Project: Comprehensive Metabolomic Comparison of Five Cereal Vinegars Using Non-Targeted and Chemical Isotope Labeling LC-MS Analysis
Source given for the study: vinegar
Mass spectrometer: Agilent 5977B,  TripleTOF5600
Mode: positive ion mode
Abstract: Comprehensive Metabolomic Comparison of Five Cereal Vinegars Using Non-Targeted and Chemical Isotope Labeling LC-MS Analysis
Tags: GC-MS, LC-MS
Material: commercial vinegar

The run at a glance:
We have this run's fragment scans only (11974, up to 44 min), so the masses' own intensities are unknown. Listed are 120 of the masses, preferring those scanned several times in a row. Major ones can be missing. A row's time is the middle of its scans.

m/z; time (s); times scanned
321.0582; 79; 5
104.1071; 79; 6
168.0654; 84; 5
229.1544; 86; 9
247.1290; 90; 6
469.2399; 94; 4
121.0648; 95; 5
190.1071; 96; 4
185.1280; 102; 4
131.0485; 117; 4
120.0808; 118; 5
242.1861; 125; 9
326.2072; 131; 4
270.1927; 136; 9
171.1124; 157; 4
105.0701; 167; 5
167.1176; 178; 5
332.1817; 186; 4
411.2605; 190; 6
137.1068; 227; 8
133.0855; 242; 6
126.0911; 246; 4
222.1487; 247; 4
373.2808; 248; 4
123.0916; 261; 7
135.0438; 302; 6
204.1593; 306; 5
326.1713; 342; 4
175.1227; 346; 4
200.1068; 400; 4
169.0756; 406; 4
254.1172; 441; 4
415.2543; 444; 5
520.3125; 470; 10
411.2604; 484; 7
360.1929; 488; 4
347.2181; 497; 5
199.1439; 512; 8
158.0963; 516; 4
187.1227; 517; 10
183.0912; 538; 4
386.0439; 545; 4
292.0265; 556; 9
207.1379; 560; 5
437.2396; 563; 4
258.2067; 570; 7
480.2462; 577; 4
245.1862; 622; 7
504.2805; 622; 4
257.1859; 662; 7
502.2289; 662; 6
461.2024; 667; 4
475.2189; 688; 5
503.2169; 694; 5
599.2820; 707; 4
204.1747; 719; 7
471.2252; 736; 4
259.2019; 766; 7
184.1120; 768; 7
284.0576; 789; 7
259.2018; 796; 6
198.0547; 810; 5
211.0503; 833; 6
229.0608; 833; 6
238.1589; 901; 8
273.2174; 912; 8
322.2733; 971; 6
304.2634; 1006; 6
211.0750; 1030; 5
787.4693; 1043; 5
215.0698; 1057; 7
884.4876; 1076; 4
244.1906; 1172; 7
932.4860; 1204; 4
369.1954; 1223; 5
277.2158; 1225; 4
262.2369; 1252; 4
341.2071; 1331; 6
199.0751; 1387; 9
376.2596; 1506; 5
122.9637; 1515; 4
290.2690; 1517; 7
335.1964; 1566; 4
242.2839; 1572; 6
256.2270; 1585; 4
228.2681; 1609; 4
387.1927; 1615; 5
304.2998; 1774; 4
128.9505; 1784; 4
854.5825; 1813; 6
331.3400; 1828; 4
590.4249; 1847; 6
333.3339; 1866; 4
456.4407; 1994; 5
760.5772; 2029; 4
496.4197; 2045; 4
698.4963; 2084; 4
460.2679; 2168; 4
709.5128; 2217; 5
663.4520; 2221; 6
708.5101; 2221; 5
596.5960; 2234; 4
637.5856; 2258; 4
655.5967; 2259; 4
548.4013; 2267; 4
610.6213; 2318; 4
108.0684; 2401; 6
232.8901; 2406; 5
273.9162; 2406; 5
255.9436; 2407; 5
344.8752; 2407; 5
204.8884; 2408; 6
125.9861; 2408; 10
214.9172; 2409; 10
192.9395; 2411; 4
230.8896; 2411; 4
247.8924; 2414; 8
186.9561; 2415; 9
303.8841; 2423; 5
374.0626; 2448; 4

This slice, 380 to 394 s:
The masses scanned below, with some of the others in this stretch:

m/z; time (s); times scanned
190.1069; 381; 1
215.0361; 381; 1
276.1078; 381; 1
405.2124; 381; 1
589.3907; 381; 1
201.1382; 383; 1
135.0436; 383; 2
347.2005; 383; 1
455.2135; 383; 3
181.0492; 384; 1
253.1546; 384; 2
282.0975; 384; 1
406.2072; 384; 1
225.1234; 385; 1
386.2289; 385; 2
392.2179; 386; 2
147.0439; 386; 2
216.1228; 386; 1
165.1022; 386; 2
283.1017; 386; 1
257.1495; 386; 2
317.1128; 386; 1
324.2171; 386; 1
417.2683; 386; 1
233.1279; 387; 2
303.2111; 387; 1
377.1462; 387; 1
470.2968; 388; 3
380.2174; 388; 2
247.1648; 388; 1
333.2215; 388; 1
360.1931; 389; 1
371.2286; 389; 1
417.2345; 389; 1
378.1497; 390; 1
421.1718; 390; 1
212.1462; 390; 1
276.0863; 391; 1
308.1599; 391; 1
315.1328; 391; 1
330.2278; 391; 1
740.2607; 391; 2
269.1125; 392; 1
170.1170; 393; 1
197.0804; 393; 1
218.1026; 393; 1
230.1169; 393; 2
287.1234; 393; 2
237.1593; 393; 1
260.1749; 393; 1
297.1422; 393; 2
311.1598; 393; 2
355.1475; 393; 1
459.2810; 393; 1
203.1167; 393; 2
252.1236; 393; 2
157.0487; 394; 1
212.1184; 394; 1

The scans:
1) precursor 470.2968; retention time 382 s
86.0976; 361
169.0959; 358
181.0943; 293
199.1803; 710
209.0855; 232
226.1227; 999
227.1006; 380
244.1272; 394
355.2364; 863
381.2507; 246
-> Likely formula C22H39N5O6 ([M+H]+, ion C22H40N5O6+). Confidence 0.85.
Peak assignments:
- 86.0976 C5H12N+
- 169.0959 C6H11N5O+•
- 181.0943 C4H13N4O4+
- 199.1803 C11H23N2O+
- 226.1227 C15H16NO+
- 227.1006 C5H15N4O6+
- 244.1272 C5H18N5O6+
- 381.2507 C19H33N4O4+ loss of C3H7NO2

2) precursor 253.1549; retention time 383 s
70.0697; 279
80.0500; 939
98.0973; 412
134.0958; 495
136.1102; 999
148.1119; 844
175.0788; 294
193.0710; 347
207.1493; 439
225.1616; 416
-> Likely formula C13H20N2O3 ([M+H]+, ion C13H21N2O3+). This scan alone may not settle the call. Confidence 0.75.
Chance of each structure for C13H20N2O3 [M+H]+:
- CC(=O)NCCCCCn1c(C=O)ccc1CO 0.28
- something else 0.72
Peak assignments:
- 80.0500 C5H6N+
- 98.0973 C6H12N+
- 134.0958 C9H12N+
- 148.1119 C10H14N+
- 207.1493 C12H19N2O+ loss of CH2O2
- 225.1616 C12H21N2O2+ loss of CO

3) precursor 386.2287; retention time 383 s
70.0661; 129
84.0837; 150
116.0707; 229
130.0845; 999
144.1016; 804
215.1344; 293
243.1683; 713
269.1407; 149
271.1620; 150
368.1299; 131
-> Fragments with one fitting formula: 116.0707 C5H10NO2+, 70.0661 C4H8N+. No formula scored well. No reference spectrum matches.

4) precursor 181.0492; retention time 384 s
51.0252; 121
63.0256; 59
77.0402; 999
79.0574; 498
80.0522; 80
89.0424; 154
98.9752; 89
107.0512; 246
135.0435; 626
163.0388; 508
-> Likely formula C9H8O4 ([M+H]+, ion C9H9O4+). Some main peaks are unassigned, so the spectrum may be mixed.

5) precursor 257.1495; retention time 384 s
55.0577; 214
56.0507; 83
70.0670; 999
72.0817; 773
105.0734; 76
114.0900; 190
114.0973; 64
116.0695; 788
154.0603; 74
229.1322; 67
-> Fragments with one fitting formula: 72.0817 C4H10N+, 56.0507 C3H6N+. No formula scored well. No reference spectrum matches.

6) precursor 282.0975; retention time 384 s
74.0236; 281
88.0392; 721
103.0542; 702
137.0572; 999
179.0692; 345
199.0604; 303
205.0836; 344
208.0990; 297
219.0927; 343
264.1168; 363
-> Best ion formula, uncertain: C13H16NO6+.

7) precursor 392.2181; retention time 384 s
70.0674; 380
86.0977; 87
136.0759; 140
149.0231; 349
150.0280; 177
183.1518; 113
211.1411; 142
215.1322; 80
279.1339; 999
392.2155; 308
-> Tentatively Ile-Pro-Tyr, CCC(C)C(N)C(=O)N1CCCC1C(=O)NC(Cc1ccc(O)cc1)C(=O)O or a related isomer (C20H29N3O5, [M+H]+). Confidence 0.52.
Chance of each structure for C20H29N3O5 [M+H]+:
- Ile-Pro-Tyr, CCC(C)C(N)C(=O)N1CCCC1C(=O)NC(Cc1ccc(O)cc1)C(=O)O 0.16
- Leu-Pro-Tyr, CC(C)CC(N)C(=O)N1CCCC1C(=O)NC(Cc1ccc(O)cc1)C(=O)O 0.06
- something else 0.78
Peak assignments:
- 86.0977 C5H12N+
- 136.0759 C8H10NO+
- 149.0231 C8H5O3+
- 279.1339 C14H19N2O4+
- 392.2155 precursor

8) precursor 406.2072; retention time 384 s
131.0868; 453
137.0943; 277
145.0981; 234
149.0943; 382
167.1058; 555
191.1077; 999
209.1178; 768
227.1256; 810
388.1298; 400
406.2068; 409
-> Tentatively 12:4+3O fatty acyl hexoside, O=C(O)CC1CCC(=O)C1CC=CCCOC1OC(CO)C(O)C(O)C1O or a related isomer (C18H28O9, [M+NH4]+). Confidence 0.69. Class: Fatty Acyls.
Chance of each structure for C18H28O9 [M+NH4]+:
- 12:4+3O fatty acyl hexoside, O=C(O)CC1CCC(=O)C1CC=CCCOC1OC(CO)C(O)C(O)C1O 0.32
- beta-Glucopyranosyl-11-hydroxyjasmonic acid, CC(C=CCC1C(=O)CCC1CC(=O)O)OC1OC(CO)C(O)C(O)C1O 0.09
- O=C(O)CC1CCC(=O)C1CC=CCCOC1C(CO)OC(O)C(O)C1O 0.06
- CC(C=CCC1C(=O)CCC1CC(=O)O)OC1(O)C(CO)OCC(O)C1O 0.03
- something else 0.50
Peak assignments:
- 131.0868 C10H11+
- 167.1058 C10H15O2+
- 191.1077 C12H15O2+
- 209.1178 C12H17O3+
- 406.2068 precursor

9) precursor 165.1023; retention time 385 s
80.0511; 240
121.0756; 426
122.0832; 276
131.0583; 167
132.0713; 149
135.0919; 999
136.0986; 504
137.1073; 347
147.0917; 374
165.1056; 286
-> Composition C9H13N2O+; not identified further. Confidence 1.00. Class: Diazines.
Peak assignments:
- 121.0756 C7H9N2+ loss of C2H4O
- 122.0832 C7H10N2+•
- 135.0919 C8H11N2+ loss of CH2O
- 136.0986 C8H12N2+•
- 137.1073 C8H13N2+ loss of CO
- 147.0917 C9H11N2+ loss of H2O

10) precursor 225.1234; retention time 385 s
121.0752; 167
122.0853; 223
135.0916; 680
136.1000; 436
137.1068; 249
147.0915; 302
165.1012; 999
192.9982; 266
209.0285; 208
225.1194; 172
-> Likely formula C11H16N2O3 ([M+H]+, ion C11H17N2O3+). Confidence 0.95. Class: Diazines.
Peak assignments:
- 121.0752 C7H9N2+
- 135.0916 C8H11N2+ loss of C3H6O3
- 136.1000 C8H12N2+•
- 137.1068 C8H13N2+ loss of C3H4O3
- 147.0915 C9H11N2+ loss of C2H6O3

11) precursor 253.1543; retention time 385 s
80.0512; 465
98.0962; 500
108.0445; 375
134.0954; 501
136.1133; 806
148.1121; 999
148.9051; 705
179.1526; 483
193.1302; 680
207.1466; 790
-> Likely formula C13H20N2O3 ([M+H]+, ion C13H21N2O3+).

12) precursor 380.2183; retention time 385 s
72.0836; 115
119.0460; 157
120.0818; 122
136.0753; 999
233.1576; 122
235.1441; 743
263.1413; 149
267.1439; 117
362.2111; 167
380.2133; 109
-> Tentatively Tyr-Val-Val, CC(C)C(NC(=O)C(NC(=O)C(N)Cc1ccc(O)cc1)C(C)C)C(=O)O or a related isomer (C19H29N3O5, [M+H]+). Confidence 0.51.
Chance of each structure for C19H29N3O5 [M+H]+:
- Tyr-Val-Val, CC(C)C(NC(=O)C(NC(=O)C(N)Cc1ccc(O)cc1)C(C)C)C(=O)O 0.24
- something else 0.76
Peak assignments:
- 119.0460 C3H7N2O3+
- 120.0818 C8H10N+
- 136.0753 C8H10NO+
- 235.1441 C13H19N2O2+
- 263.1413 C17H17N3+•

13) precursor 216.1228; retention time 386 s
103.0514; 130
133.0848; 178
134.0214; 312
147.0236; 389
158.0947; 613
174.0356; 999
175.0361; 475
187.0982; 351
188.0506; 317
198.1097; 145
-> Best ion formula, uncertain: C10H18NO4+.

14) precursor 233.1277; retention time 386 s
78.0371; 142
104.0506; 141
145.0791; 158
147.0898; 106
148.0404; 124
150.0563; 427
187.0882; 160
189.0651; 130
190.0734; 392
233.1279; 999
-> Best ion formula, uncertain: C13H17N2O2+. Confidence 0.74.
Chance of each structure for C13H16N2O2 [M+H]+:
- Cc1nc(CC(C)C)n2cc(C(=O)O)ccc12 0.17
- Cc1nc(CC(C)C)n2cccc(C(=O)O)c12 0.04
- Cc1nc(CC(C)C)n2c(C(=O)O)cccc12 0.03
- something else 0.76
Peak assignments:
- 104.0506 C7H6N+
- 148.0404 C8H6NO2+ loss of C5H11N
- 150.0563 C8H8NO2+ loss of C5H9N
- 187.0882 C11H11N2O+ loss of C2H6O
- 189.0651 C10H9N2O2+ loss of C3H8
- 190.0734 C10H10N2O2+•
- 233.1279 precursor

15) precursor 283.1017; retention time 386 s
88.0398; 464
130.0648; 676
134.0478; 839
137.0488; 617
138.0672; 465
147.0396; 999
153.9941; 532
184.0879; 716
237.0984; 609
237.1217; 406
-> Fragments with one fitting formula: 130.0648 C9H8N+, 88.0398 C3H6NO2+. Commonly read as 130.0648 (indole methylene), though other structures fit. No formula scored well. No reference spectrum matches.

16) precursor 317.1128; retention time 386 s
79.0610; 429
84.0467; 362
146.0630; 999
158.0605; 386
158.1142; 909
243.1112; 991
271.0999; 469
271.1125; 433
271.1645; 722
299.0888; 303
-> Best ion formula, uncertain: C16H17N2O5+. Another ion of the same compound would help confirm this. Some main peaks are unassigned, so the spectrum may be mixed.

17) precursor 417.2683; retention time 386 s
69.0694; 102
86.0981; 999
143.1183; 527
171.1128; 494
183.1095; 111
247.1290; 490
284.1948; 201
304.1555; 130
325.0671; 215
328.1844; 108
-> Fragments with one fitting formula: 69.0694 C5H9+. No formula scored well. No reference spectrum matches.

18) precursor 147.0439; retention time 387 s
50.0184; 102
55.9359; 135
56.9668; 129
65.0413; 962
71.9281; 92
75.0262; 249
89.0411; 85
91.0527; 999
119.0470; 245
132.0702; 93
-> No formula scored well. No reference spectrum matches.

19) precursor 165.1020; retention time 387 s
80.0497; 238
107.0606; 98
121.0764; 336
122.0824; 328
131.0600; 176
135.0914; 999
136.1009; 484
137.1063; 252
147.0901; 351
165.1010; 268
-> Composition C9H13N2O+; not identified further. Possibly formed in the source. Confidence 0.96.
Peak assignments:
- 80.0497 C5H6N+ loss of C4H7NO
- 107.0606 C6H7N2+ loss of C3H6O
- 121.0764 C7H9N2+ loss of C2H4O
- 131.0600 C8H7N2+
- 135.0914 C8H11N2+ loss of CH2O
- 165.1010 precursor

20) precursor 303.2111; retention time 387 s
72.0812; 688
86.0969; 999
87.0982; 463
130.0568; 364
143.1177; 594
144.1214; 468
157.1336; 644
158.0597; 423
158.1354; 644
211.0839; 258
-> Best ion formula, uncertain: C14H28N3O4+. The selected precursor is its M+1 isotope peak.

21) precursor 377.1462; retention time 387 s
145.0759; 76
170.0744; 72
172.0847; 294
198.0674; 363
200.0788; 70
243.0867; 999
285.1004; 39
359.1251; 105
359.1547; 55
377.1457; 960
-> [M+H]+ of C17H20N4O6. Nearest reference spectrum Riboflavin, Cc1cc2nc3c(=O)[nH]c(=O)nc-3n(CC(O)C(O)C(O)CO)c2cc1C; the fit is partial, so an isomer is as likely.
Peak assignments:
- 198.0674 C11H8N3O+
- 377.1457 precursor

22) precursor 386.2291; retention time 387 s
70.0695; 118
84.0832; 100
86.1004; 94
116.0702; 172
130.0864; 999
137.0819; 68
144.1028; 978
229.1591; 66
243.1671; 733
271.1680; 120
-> Fragments with one fitting formula: 144.1028 C7H14NO2+, 116.0702 C5H10NO2+. No formula scored well. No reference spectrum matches.

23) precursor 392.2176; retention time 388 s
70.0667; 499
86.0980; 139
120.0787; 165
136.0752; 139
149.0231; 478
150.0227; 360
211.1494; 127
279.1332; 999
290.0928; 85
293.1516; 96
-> Tentatively Ile-Pro-Tyr, CCC(C)C(N)C(=O)N1CCCC1C(=O)NC(Cc1ccc(O)cc1)C(=O)O or a related isomer (C20H29N3O5, [M+H]+). Confidence 0.52.
Chance of each structure for C20H29N3O5 [M+H]+:
- Ile-Pro-Tyr, CCC(C)C(N)C(=O)N1CCCC1C(=O)NC(Cc1ccc(O)cc1)C(=O)O 0.16
- Leu-Pro-Tyr, CC(C)CC(N)C(=O)N1CCCC1C(=O)NC(Cc1ccc(O)cc1)C(=O)O 0.06
- something else 0.78
Peak assignments:
- 136.0752 C8H10NO+
- 149.0231 C8H5O3+
- 211.1494 C16H19+
- 279.1332 C14H19N2O4+
- 293.1516 C15H21N2O4+ loss of C5H9NO

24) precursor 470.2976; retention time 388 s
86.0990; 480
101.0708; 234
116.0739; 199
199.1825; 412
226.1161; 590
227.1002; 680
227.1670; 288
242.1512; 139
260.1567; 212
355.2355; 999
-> Likely formula C22H39N5O6 ([M+H]+, ion C22H40N5O6+). Confidence 0.87.
Peak assignments:
- 101.0708 C4H9N2O+
- 227.1002 C5H15N4O6+
- 227.1670 C16H21N+•
- 242.1512 C11H20N3O3+
- 355.2355 C17H31N4O4+

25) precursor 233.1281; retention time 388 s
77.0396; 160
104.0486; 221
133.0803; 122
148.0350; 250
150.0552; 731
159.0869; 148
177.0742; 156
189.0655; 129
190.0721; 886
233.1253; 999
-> Fragments with one fitting formula: 77.0396 C6H5+. No formula scored well. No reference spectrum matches.

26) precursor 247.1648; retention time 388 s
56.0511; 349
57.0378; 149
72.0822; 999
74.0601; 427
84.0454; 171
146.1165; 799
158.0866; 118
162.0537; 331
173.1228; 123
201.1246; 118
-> Losses from the precursor: C2H6O to 201.1246. Fragments with one fitting formula: 84.0454 C4H6NO+, 74.0601 C3H8NO+. Commonly read as 84.0454 (glutamate or glutamine fragment), though other structures fit. No formula scored well. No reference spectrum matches.

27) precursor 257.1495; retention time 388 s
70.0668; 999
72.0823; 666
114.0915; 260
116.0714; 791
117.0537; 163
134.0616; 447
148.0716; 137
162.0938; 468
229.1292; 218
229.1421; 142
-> Best ion formula, uncertain: C12H21N2O4+. Another ion of the same compound would help confirm this.

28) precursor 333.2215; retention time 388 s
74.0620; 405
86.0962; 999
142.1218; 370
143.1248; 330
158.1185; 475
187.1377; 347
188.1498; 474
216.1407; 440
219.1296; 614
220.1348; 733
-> Fragments with one fitting formula: 158.1185 C8H16NO2+, 86.0962 C5H12N+. Commonly read as 86.0962 (leucine or isoleucine immonium), though other structures fit. No formula scored well. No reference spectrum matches.

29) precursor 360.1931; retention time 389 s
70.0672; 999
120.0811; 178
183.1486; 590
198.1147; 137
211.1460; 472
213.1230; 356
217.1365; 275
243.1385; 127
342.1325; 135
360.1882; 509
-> Fragments with one fitting formula: 120.0811 C8H10N+. Commonly read as 120.0811 (phenylalanine immonium), though other structures fit. No formula scored well. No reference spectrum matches.

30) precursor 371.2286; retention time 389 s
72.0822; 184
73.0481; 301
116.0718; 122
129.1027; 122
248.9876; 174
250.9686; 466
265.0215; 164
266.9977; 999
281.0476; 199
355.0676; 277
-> Fragments with one fitting formula: 116.0718 C5H10NO2+. No formula scored well. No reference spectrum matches.

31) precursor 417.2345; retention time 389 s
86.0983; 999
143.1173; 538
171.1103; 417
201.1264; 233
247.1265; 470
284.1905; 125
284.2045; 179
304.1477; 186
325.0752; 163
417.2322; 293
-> Best ion formula, uncertain: C18H33N4O7+. The call may need more than this one scan.

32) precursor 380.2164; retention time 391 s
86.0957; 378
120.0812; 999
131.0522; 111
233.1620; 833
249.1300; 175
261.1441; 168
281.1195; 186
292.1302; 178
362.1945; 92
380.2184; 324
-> Likely formula C19H29N3O5 ([M+H]+, ion C19H30N3O5+). Confidence 0.94. Class: Polypeptides.
Chance of each structure for C19H29N3O5 [M+H]+:
- Ile-Phe-Thr, CCC(C)C(N)C(=O)NC(Cc1ccccc1)C(=O)NC(C(=O)O)C(C)O 0.22
- Leu-Phe-Thr, CC(C)CC(N)C(=O)NC(Cc1ccccc1)C(=O)NC(C(=O)O)C(C)O 0.19
- something else 0.59
Peak assignments:
- 86.0957 C5H12N+
- 120.0812 C8H10N+
- 261.1441 C11H21N2O5+
- 292.1302 C14H18N3O4+ loss of C5H12O
- 380.2184 precursor

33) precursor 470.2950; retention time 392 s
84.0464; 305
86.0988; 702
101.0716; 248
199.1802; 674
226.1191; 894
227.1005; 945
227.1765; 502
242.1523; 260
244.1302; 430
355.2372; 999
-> Likely formula C22H39N5O6 ([M+H]+, ion C22H40N5O6+). Confidence 0.89.
Peak assignments:
- 101.0716 C4H9N2O+
- 199.1802 C11H23N2O+
- 226.1191 C10H16N3O3+
- 227.1005 C5H15N4O6+
- 227.1765 C12H23N2O2+
- 244.1302 C10H18N3O4+

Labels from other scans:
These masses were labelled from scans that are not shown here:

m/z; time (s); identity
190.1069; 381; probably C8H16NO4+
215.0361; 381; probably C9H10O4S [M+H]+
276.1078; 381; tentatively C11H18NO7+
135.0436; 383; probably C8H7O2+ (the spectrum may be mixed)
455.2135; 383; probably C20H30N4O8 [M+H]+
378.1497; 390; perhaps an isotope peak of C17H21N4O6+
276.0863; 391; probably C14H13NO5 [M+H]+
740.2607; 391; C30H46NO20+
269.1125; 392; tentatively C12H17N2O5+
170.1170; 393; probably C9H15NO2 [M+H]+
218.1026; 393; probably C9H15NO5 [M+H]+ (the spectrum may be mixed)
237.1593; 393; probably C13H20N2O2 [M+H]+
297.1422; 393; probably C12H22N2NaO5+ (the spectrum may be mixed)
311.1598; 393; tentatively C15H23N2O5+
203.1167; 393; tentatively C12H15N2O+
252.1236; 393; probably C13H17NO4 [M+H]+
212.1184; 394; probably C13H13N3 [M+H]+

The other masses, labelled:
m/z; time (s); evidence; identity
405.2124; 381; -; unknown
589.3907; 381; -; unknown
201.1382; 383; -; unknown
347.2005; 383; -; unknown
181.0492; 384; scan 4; probably C9H8O4 [M+H]+ (the spectrum may be mixed)
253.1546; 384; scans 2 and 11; probably C13H20N2O3 [M+H]+
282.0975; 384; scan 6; tentatively C13H16NO6+
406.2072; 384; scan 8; tentatively 12:4+3O fatty acyl hexoside or an isomer, C18H28O9 [M+NH4]+
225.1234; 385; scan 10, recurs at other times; probably C11H16N2O3 [M+H]+ (perhaps background, or a peak's tail)
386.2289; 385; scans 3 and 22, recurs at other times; unknown (perhaps background, or a peak's tail)
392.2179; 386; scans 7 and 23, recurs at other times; tentatively Ile-Pro-Tyr or an isomer, C20H29N3O5 [M+H]+ (perhaps background, or a peak's tail)
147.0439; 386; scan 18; unknown
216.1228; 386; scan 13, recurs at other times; tentatively C10H18NO4+ (perhaps background, or a peak's tail)
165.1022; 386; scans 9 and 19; C9H13N2O+
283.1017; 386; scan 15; unknown
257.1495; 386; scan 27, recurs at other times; tentatively C12H21N2O4+ (perhaps background, or a peak's tail)
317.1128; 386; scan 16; tentatively C16H17N2O5+ (the spectrum may be mixed)
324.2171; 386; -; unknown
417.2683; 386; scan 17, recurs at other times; unknown (perhaps background, or a peak's tail)
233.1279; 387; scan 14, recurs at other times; tentatively C13H17N2O2+ (perhaps background, or a peak's tail)
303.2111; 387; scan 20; perhaps an isotope peak of C14H28N3O4+
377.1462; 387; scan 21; tentatively Riboflavin or an isomer, C17H20N4O6 [M+H]+
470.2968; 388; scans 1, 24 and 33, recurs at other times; probably C22H39N5O6 [M+H]+ (perhaps background, or a peak's tail)
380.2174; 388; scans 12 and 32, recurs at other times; tentatively Tyr-Val-Val or an isomer, C19H29N3O5 [M+H]+ (perhaps background, or a peak's tail)
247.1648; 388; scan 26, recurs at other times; unknown (perhaps background, or a peak's tail)
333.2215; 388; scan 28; unknown
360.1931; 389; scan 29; unknown
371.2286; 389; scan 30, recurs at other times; unknown (perhaps background, or a peak's tail)
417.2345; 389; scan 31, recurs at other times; tentatively C18H33N4O7+ (perhaps background, or a peak's tail)
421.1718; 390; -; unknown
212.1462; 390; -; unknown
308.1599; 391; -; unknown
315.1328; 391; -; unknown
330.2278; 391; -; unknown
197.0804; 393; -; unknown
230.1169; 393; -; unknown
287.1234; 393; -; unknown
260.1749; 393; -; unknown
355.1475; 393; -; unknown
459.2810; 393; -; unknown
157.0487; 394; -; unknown